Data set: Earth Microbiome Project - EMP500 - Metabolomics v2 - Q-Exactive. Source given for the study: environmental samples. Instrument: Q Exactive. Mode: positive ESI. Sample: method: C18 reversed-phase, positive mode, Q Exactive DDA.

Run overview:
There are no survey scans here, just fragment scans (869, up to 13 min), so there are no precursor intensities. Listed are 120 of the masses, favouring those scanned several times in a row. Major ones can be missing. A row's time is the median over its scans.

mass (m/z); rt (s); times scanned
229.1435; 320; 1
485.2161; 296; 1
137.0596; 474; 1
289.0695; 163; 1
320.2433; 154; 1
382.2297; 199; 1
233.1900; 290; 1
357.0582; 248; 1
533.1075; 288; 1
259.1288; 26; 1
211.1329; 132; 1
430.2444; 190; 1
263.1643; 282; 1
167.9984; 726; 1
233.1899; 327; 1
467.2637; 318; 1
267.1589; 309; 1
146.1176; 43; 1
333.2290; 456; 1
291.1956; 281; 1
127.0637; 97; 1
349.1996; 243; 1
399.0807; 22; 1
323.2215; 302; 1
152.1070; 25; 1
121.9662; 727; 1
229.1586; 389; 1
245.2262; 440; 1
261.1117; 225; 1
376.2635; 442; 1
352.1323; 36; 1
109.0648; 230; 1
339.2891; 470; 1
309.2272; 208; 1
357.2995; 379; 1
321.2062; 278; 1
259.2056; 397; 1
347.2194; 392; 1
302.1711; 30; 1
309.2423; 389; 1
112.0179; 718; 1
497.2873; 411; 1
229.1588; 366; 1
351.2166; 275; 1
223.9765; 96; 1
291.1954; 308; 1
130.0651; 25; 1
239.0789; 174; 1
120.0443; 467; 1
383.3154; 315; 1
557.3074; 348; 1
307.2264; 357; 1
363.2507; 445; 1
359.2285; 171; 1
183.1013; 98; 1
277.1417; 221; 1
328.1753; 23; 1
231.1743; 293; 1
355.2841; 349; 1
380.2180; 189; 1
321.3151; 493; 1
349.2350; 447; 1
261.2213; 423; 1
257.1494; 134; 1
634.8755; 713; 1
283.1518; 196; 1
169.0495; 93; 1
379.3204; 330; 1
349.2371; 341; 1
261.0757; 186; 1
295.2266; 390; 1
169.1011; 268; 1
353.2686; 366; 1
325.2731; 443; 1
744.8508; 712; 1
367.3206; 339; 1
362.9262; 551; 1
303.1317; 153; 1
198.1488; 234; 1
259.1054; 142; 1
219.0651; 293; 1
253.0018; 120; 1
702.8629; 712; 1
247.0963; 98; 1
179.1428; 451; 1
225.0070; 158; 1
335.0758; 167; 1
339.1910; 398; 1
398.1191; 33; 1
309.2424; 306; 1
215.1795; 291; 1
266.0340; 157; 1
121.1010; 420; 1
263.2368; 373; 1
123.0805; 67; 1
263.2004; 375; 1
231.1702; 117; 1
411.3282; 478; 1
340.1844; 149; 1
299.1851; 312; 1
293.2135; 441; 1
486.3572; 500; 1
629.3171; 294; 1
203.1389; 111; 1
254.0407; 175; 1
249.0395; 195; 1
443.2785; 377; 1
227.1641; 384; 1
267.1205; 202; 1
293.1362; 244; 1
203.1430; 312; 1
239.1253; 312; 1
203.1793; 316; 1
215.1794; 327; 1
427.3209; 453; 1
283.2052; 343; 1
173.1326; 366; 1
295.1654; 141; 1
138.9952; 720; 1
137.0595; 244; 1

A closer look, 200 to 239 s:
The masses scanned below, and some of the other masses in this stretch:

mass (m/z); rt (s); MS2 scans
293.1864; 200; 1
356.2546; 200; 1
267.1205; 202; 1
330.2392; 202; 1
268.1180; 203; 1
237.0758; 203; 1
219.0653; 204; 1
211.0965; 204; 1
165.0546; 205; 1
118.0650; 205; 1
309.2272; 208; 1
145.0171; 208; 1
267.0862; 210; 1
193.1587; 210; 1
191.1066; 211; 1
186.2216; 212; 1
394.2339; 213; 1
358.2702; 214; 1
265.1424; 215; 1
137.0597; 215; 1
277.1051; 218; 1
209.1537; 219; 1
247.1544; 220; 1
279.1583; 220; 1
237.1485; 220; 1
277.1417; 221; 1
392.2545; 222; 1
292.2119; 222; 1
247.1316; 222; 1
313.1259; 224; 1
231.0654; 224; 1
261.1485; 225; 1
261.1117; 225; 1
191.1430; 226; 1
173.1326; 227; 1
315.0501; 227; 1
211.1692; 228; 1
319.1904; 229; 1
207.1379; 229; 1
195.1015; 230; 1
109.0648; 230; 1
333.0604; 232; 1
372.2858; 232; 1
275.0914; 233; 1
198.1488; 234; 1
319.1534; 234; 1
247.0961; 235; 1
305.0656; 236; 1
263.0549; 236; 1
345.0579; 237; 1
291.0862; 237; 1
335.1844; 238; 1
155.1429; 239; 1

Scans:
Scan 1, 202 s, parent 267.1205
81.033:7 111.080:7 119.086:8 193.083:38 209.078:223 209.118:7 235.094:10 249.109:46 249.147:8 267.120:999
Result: Likely formula C12H20O5 ([M+Na]+, ion C12H20NaO5+).
Peak assignments:
  193.083 C9H14NaO3+ loss of C3H6O2
  209.078 C9H14NaO4+ loss of C3H6O
  235.094 C11H16NaO4+ loss of CH4O
  249.109 C12H18NaO4+ loss of H2O
  267.120 C12H20NaO5+ precursor

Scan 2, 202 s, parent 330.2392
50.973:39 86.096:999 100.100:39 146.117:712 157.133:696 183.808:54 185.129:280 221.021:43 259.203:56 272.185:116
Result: Likely formula C16H31N3O4 ([M+H]+, ion C16H32N3O4+). Class: Polypeptides.
Peak assignments:
  86.096 C5H12N+
  146.117 C7H16NO2+ loss of C9H16N2O2
  157.133 C8H17N2O+ loss of C8H15NO3
  185.129 C9H17N2O2+ loss of C7H15NO2
  272.185 C14H26NO4+ loss of C2H6N2

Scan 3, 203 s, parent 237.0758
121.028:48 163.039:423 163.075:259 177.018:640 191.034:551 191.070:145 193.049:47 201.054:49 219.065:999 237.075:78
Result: [M+H]+ of C12H12O5; best candidate, uncertain: Orthosporin, CC(O)Cc1cc2cc(O)cc(O)c2c(=O)o1.
Ranked candidates for C12H12O5 [M+H]+:
  Orthosporin, CC(O)Cc1cc2cc(O)cc(O)c2c(=O)o1 0.68
  something else 0.32
Peak assignments:
  121.028 C7H5O2+ loss of C5H8O3
  163.039 C9H7O3+ loss of C3H6O2
  163.075 C10H11O2+ loss of C2H2O3
  177.018 C9H5O4+ loss of C3H8O
  191.034 C10H7O4+ loss of C2H6O
  191.070 C11H11O3+ loss of CH2O2
  193.049 C10H9O4+ loss of C2H4O
  201.054 C12H9O3+ loss of 2 H2O
  219.065 C12H11O4+ loss of H2O
  237.075 C12H13O5+ precursor

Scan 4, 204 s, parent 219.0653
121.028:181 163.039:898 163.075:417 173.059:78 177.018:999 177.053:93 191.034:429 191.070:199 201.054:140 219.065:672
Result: Appears at about the same time as scan 3, and the two masses fit one molecule, C12H12O5, as [M+H]+ there and [M+H-H2O]+ here. The ion is then C12H11O4+.
Peak assignments:
  121.028 C7H5O2+ loss of C5H6O2
  163.039 C9H7O3+ loss of C3H4O
  163.075 C10H11O2+ loss of C2O2
  173.059 C11H9O2+ loss of CH2O2
  177.018 C9H5O4+ loss of C3H6
  191.034 C10H7O4+ loss of C2H4
  191.070 C11H11O3+ loss of CO
  201.054 C12H9O3+ loss of H2O
  219.065 C12H11O4+ precursor

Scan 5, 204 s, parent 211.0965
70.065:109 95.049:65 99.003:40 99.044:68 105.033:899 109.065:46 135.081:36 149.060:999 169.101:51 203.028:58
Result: Small ions: 99.044 C5H7O2+, 95.049 C6H7O+, 70.065 C4H8N+.

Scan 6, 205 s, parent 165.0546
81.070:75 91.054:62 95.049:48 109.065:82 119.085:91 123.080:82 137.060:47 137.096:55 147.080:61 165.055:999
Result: The ion is C9H9O3+.
Peak assignments:
  81.070 C6H9+ loss of C3O3
  91.054 C7H7+ loss of C2H2O3
  95.049 C6H7O+ loss of C3H2O2
  109.065 C7H9O+ loss of C2O2
  137.060 C8H9O2+ loss of CO
  165.055 C9H9O3+ precursor

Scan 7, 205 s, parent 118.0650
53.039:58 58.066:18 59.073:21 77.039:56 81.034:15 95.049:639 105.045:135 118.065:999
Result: Ion formula probably C8H8N+.

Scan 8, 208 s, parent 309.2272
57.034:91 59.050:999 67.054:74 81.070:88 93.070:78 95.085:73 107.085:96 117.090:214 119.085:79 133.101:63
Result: Likely formula C15H32O6 ([M+H]+, ion C15H33O6+). Class: Organooxygen compounds.
Ranked candidates for C15H32O6 [M+H]+:
  PPG (5), CC(O)COC(C)COC(C)COC(C)COC(C)CO 0.28
  CC(O)COCC(C)OC(C)COCC(C)OC(C)CO 0.08
  CC(O)COC(C)COCC(C)OCC(C)OCC(C)O 0.04
  OCCCOCCCOCCCOCCCOCCCO 0.03
  something else 0.57
Peak assignments:
  57.034 C3H5O+
  59.050 C3H7O+
  67.054 C5H7+
  81.070 C6H9+
  93.070 C7H9+
  95.085 C7H11+
  107.085 C8H11+
  117.090 C6H13O2+ loss of C9H20O4
  119.085 C9H11+

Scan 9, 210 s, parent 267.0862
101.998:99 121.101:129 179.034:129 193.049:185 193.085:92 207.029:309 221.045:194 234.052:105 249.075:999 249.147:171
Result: Likely formula C13H14O6 ([M+H]+, ion C13H15O6+). Class: Isocoumarins and derivatives.
Ranked candidates for C13H14O6 [M+H]+:
  COc1cc(O)c2c(=O)oc(CC(C)O)cc2c1O (in silico) 0.07
  COc1c(O)cc(O)c2c(=O)oc(CC(C)O)cc12 0.05
  Botryosphaerin A, COc1cc2cc(CC(C)O)oc(=O)c2c(O)c1O 0.05
  something else 0.83
Peak assignments:
  179.034 C9H7O4+ loss of C4H8O2
  193.049 C10H9O4+ loss of C3H6O2
  193.085 C11H13O3+ loss of C2H2O3
  207.029 C10H7O5+ loss of C3H8O
  221.045 C11H9O5+ loss of C2H6O
  234.052 C12H10O5+•
  249.075 C13H13O5+ loss of H2O

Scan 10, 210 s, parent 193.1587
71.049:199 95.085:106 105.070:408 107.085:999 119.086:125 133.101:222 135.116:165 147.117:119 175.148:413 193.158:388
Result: The ion is C13H21O+.
Peak assignments:
  71.049 C4H7O+ loss of C9H14
  95.085 C7H11+ loss of C6H10O
  105.070 C8H9+ loss of C5H12O
  107.085 C8H11+ loss of C5H10O
  119.086 C9H11+ loss of C4H10O
  135.116 C10H15+ loss of C3H6O
  147.117 C11H15+ loss of C2H6O
  175.148 C13H19+ loss of H2O
  193.158 C13H21O+ precursor

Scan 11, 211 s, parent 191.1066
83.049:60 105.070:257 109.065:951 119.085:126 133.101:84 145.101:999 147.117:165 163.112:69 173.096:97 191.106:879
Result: The ion is C12H15O2+.
Peak assignments:
  83.049 C5H7O+ loss of C7H8O
  105.070 C8H9+ loss of C4H6O2
  109.065 C7H9O+ loss of C5H6O
  119.085 C9H11+ loss of C3H4O2
  145.101 C11H13+ loss of CH2O2
  147.117 C11H15+ loss of CO2
  163.112 C11H15O+ loss of CO
  173.096 C12H13O+ loss of H2O
  191.106 C12H15O2+ precursor

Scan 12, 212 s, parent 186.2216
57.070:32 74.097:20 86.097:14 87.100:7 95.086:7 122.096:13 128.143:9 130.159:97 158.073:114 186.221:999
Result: The ion is C12H28N+. Class: Organonitrogen compounds.
Peak assignments:
  57.070 C4H9+ loss of C8H19N
  74.097 C4H12N+ loss of C8H16
  86.097 C5H12N+ loss of C7H16
  128.143 C8H18N+ loss of C4H10
  130.159 C8H20N+ loss of C4H8
  186.221 C12H28N+ precursor

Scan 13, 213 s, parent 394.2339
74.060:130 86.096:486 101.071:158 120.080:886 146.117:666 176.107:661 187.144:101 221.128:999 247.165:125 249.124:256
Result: Likely formula C20H31N3O5 ([M+H]+, ion C20H32N3O5+).
Ranked candidates for C20H31N3O5 [M+H]+:
  COC(=O)C(CC(C)C)NC(=O)C(Cc1ccccc1)NC(=O)C(N)C(C)O (in silico) 0.15
  CCC(C)C(NC(=O)C(Cc1ccccc1)NC(=O)C(N)C(C)O)C(=O)OC (in silico) 0.06
  something else 0.79
Peak assignments:
  74.060 C3H8NO+
  86.096 C5H12N+
  101.071 C4H9N2O+
  120.080 C8H10N+
  146.117 C7H16NO2+
  176.107 C11H14NO+
  187.144 C9H19N2O2+
  221.128 C12H17N2O2+ loss of C8H15NO3
  247.165 C11H23N2O4+ loss of C9H9NO
  249.124 C13H17N2O3+ loss of C7H15NO2

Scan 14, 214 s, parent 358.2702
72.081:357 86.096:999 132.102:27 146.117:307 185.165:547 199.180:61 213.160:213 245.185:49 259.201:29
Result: Likely formula C18H35N3O4 ([M+H]+, ion C18H36N3O4+). Class: Polypeptides.
Peak assignments:
  72.081 C4H10N+
  86.096 C5H12N+
  146.117 C7H16NO2+
  185.165 C10H21N2O+ loss of C8H15NO3
  199.180 C11H23N2O+ loss of C7H13NO3
  213.160 C11H21N2O2+ loss of C7H15NO2
  245.185 C12H25N2O3+ loss of C6H11NO

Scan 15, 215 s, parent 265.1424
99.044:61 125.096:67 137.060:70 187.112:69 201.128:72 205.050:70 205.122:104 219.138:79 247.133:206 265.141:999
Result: Neutral losses: H2O to 247.133, CH2O2 to 219.138, C2H4O2 to 205.122, CH2O2 + H2O to 201.128. Small ions: 137.060 C8H9O2+, 125.096 C8H13O+, 99.044 C5H7O2+. Ranked ion formulas (unconfirmed): C10H22ClN4O2+ 0.17. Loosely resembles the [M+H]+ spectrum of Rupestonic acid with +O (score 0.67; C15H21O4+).

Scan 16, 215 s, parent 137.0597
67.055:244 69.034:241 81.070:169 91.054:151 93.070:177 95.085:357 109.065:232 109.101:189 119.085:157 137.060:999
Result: The ion is C8H9O2+.
Peak assignments:
  67.055 C5H7+ loss of C3H2O2
  69.034 C4H5O+ loss of C4H4O
  81.070 C6H9+ loss of C2O2
  91.054 C7H7+ loss of CH2O2
  93.070 C7H9+ loss of CO2
  109.065 C7H9O+ loss of CO
  137.060 C8H9O2+ precursor

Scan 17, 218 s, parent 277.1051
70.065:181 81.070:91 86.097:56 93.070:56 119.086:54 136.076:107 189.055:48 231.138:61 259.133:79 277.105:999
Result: Small ions: 136.076 C8H10NO+, 93.070 C7H9+, 86.097 C5H12N+, 81.070 C6H9+, 70.065 C4H8N+. Commonly read as 136.076 (tyrosine immonium), 86.097 (leucine or isoleucine immonium), 70.065 (proline immonium), though other structures fit.

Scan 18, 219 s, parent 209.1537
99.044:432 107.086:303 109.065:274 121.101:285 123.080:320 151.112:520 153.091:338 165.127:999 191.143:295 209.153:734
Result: The ion is C13H21O2+.
Peak assignments:
  99.044 C5H7O2+ loss of C8H14
  107.086 C8H11+ loss of C5H10O2
  109.065 C7H9O+ loss of C6H12O
  123.080 C8H11O+ loss of C5H10O
  151.112 C10H15O+ loss of C3H6O
  153.091 C9H13O2+ loss of C4H8
  165.127 C11H17O+ loss of C2H4O
  191.143 C13H19O+ loss of H2O
  209.153 C13H21O2+ precursor

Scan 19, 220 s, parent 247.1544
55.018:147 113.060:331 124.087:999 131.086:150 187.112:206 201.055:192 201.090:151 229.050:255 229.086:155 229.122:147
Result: Small ions: 124.087 C6H10N3+, 113.060 C6H9O2+.

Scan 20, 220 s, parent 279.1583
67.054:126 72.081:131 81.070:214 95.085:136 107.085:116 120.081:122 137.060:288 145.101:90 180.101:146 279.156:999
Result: Small ions: 145.101 C11H13+, 120.081 C8H10N+, 107.085 C8H11+, 95.085 C7H11+, 81.070 C6H9+, 72.081 C4H10N+, 67.054 C5H7+. Commonly read as 120.081 (phenylalanine immonium), though other structures fit.

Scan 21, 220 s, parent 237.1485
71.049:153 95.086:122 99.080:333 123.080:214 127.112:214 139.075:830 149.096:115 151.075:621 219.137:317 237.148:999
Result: The ion is C14H21O3+.
Peak assignments:
  71.049 C4H7O+ loss of C10H14O2
  95.086 C7H11+ loss of C7H10O3
  99.080 C6H11O+ loss of C8H10O2
  123.080 C8H11O+ loss of C6H10O2
  127.112 C8H15O+ loss of C6H6O2
  139.075 C8H11O2+ loss of C6H10O
  149.096 C10H13O+ loss of C4H8O2
  151.075 C9H11O2+ loss of C5H10O
  219.137 C14H19O2+ loss of H2O
  237.148 C14H21O3+ precursor

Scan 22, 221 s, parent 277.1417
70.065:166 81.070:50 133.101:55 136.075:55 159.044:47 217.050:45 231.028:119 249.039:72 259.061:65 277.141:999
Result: Small ions: 81.070 C6H9+, 70.065 C4H8N+. Commonly read as 70.065 (proline immonium), though other structures fit.

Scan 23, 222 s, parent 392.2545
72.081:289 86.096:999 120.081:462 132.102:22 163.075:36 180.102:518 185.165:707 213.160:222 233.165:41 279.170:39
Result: Likely formula C21H33N3O4 ([M+H]+, ion C21H34N3O4+).
Peak assignments:
  72.081 C4H10N+
  86.096 C5H12N+
  120.081 C8H10N+
  180.102 C10H14NO2+
  185.165 C10H21N2O+
  213.160 C11H21N2O2+ loss of C10H13NO2
  233.165 C14H21N2O+ loss of C7H13NO3

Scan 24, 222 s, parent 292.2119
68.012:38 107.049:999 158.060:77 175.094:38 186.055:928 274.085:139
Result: Ion formula probably C14H30NO5+. Another ion of the same compound would help confirm this.

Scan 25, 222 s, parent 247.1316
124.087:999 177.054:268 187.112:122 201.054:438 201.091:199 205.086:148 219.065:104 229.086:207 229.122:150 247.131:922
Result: Neutral losses: C2H6O to 201.091. Small ions: 124.087 C6H10N3+.

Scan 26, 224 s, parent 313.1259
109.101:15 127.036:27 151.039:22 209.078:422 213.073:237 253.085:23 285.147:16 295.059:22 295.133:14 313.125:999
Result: [M+Na]+ of C13H22O7; best candidate, uncertain: COC(=O)CC(C)OC(=O)CC(C)OC(=O)CC(C)O.
Ranked candidates for C13H22O7 [M+Na]+:
  COC(=O)CC(C)OC(=O)CC(C)OC(=O)CC(C)O 0.59
  something else 0.41
Peak assignments:
  127.036 C4H8NaO3+ loss of C9H14O4
  151.039 C8H7O3+
  209.078 C9H14NaO4+ loss of C4H8O3
  213.073 C8H14NaO5+ loss of C5H8O2
  313.125 C13H22NaO7+ precursor

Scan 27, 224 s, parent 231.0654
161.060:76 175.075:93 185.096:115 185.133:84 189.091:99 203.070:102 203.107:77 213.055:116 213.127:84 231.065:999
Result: Likely formula C13H10O4 ([M+H]+, ion C13H11O4+).

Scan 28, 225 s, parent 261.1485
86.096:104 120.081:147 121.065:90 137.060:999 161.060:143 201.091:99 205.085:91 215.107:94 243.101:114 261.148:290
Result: Precursor ion composition C16H21O3+; no structure assigned.
Peak assignments:
  121.065 C8H9O+ loss of C8H12O2
  137.060 C8H9O2+ loss of C8H12O
  161.060 C10H9O2+ loss of C6H12O
  201.091 C13H13O2+ loss of C3H8O
  205.085 C12H13O3+ loss of C4H8
  215.107 C14H15O2+ loss of C2H6O
  261.148 C16H21O3+ precursor

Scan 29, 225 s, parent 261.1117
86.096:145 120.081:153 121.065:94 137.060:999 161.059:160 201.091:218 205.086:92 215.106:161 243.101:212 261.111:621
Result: Level 4: C15H17O4+.
Peak assignments:
  121.065 C8H9O+ loss of C7H8O3
  137.060 C8H9O2+ loss of C7H8O2
  161.059 C10H9O2+ loss of C5H8O2
  201.091 C13H13O2+ loss of C2H4O2
  205.086 C12H13O3+ loss of C3H4O
  215.106 C14H15O2+ loss of CH2O2
  243.101 C15H15O3+ loss of H2O
  261.111 C15H17O4+ precursor

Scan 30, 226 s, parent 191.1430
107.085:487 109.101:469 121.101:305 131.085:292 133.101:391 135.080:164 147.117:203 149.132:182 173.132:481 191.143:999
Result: Level 3: related to the [M+H]+ ion of b-Caryophyllene oxide, C=C1CCC2OC2(C)CCC2C1CC2(C)C, with -C2H6 (-30.0470 Da). That gives C13H18O ([M+H]+). The formula is firmer than the structure.
Peak assignments:
  107.085 C8H11+ loss of C5H8O
  109.101 C8H13+ loss of C5H6O
  131.085 C10H11+ loss of C3H8O
  135.080 C9H11O+ loss of C4H8
  147.117 C11H15+ loss of C2H4O
  149.132 C11H17+ loss of C2H2O
  173.132 C13H17+ loss of H2O
  191.143 C13H19O+ precursor

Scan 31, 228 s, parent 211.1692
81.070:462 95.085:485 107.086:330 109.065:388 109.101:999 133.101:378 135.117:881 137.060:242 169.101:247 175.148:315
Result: Likely formula C13H22O2 ([M+H]+, ion C13H23O2+).
Peak assignments:
  81.070 C6H9+ loss of C7H14O2
  95.085 C7H11+ loss of C6H12O2
  107.086 C8H11+ loss of C5H12O2
  109.065 C7H9O+ loss of C6H14O
  109.101 C8H13+ loss of C5H10O2
  135.117 C10H15+ loss of C3H8O2
  175.148 C13H19+ loss of 2 H2O

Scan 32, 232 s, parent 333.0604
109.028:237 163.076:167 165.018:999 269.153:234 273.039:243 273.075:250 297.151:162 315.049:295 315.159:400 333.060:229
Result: The ion is C16H13O8+.

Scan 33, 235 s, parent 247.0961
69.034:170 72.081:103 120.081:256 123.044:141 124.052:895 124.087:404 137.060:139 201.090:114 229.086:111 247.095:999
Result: The ion at 124.052 would be the monomer if this is a proton-bound dimer. Neutral losses: H2O to 229.086, CH2O2 to 201.090. Small ions: 137.060 C8H9O2+, 124.087 C6H10N3+, 123.044 C7H7O2+, 72.081 C4H10N+, 69.034 C4H5O+.

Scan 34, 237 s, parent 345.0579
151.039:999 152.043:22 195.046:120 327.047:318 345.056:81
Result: Neutral losses: H2O to 327.047.

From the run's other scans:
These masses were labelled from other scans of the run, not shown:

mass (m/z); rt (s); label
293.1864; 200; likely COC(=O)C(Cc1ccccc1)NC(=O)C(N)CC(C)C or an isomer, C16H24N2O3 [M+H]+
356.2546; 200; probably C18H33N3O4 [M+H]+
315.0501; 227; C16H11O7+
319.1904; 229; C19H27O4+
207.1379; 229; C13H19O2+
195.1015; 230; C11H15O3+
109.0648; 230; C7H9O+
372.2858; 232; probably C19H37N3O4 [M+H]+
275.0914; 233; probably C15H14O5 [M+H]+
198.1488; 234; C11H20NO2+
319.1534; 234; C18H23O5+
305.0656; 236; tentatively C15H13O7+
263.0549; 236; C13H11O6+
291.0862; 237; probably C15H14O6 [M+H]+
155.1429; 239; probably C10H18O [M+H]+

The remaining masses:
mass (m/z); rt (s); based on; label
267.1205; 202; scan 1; probably C12H20O5 [M+Na]+
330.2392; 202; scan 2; probably C16H31N3O4 [M+H]+
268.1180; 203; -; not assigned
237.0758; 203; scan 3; tentatively Orthosporin, C12H12O5 [M+H]+
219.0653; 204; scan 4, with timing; probably [M+H-H2O]+ of the molecule that gives 237.0758 (tentatively Orthosporin)
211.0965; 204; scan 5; not assigned
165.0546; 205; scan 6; C9H9O3+
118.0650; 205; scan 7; tentatively C8H8N+
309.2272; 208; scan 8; probably C15H32O6 [M+H]+
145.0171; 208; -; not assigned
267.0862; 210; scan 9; probably C13H14O6 [M+H]+
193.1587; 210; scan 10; C13H21O+
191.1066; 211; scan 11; C12H15O2+
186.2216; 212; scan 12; C12H28N+
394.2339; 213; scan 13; probably C20H31N3O5 [M+H]+
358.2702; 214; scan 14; probably C18H35N3O4 [M+H]+
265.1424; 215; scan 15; not assigned
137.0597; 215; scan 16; C8H9O2+
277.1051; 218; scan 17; not assigned
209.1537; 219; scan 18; C13H21O2+
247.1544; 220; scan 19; not assigned
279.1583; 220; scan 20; not assigned
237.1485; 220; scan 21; C14H21O3+
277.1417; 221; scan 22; not assigned
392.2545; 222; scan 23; probably C21H33N3O4 [M+H]+
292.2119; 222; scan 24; tentatively C14H30NO5+
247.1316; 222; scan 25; not assigned
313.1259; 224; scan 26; tentatively COC(=O)CC(C)OC(=O)CC(C)OC(=O)CC(C)O, C13H22O7 [M+Na]+
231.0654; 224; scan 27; probably C13H10O4 [M+H]+
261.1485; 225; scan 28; C16H21O3+
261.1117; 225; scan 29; C15H17O4+
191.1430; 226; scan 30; probably C13H18O [M+H]+
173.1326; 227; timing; probably [M+H-H2O]+ of the molecule that gives 191.1430 (C13H18O)
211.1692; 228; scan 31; probably C13H22O2 [M+H]+
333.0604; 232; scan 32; probably C16H13O8+
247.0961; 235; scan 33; not assigned
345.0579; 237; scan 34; not assigned
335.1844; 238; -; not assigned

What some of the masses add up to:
- At 203 s, 2 masses probably come from one molecule, tentatively Orthosporin (C12H12O5): 237.0758 [M+H]+ and 219.0653 [M+H-H2O]+.
- At 226 s, 2 masses probably come from one molecule, C13H18O: 191.1430 [M+H]+ and 173.1326 [M+H-H2O]+.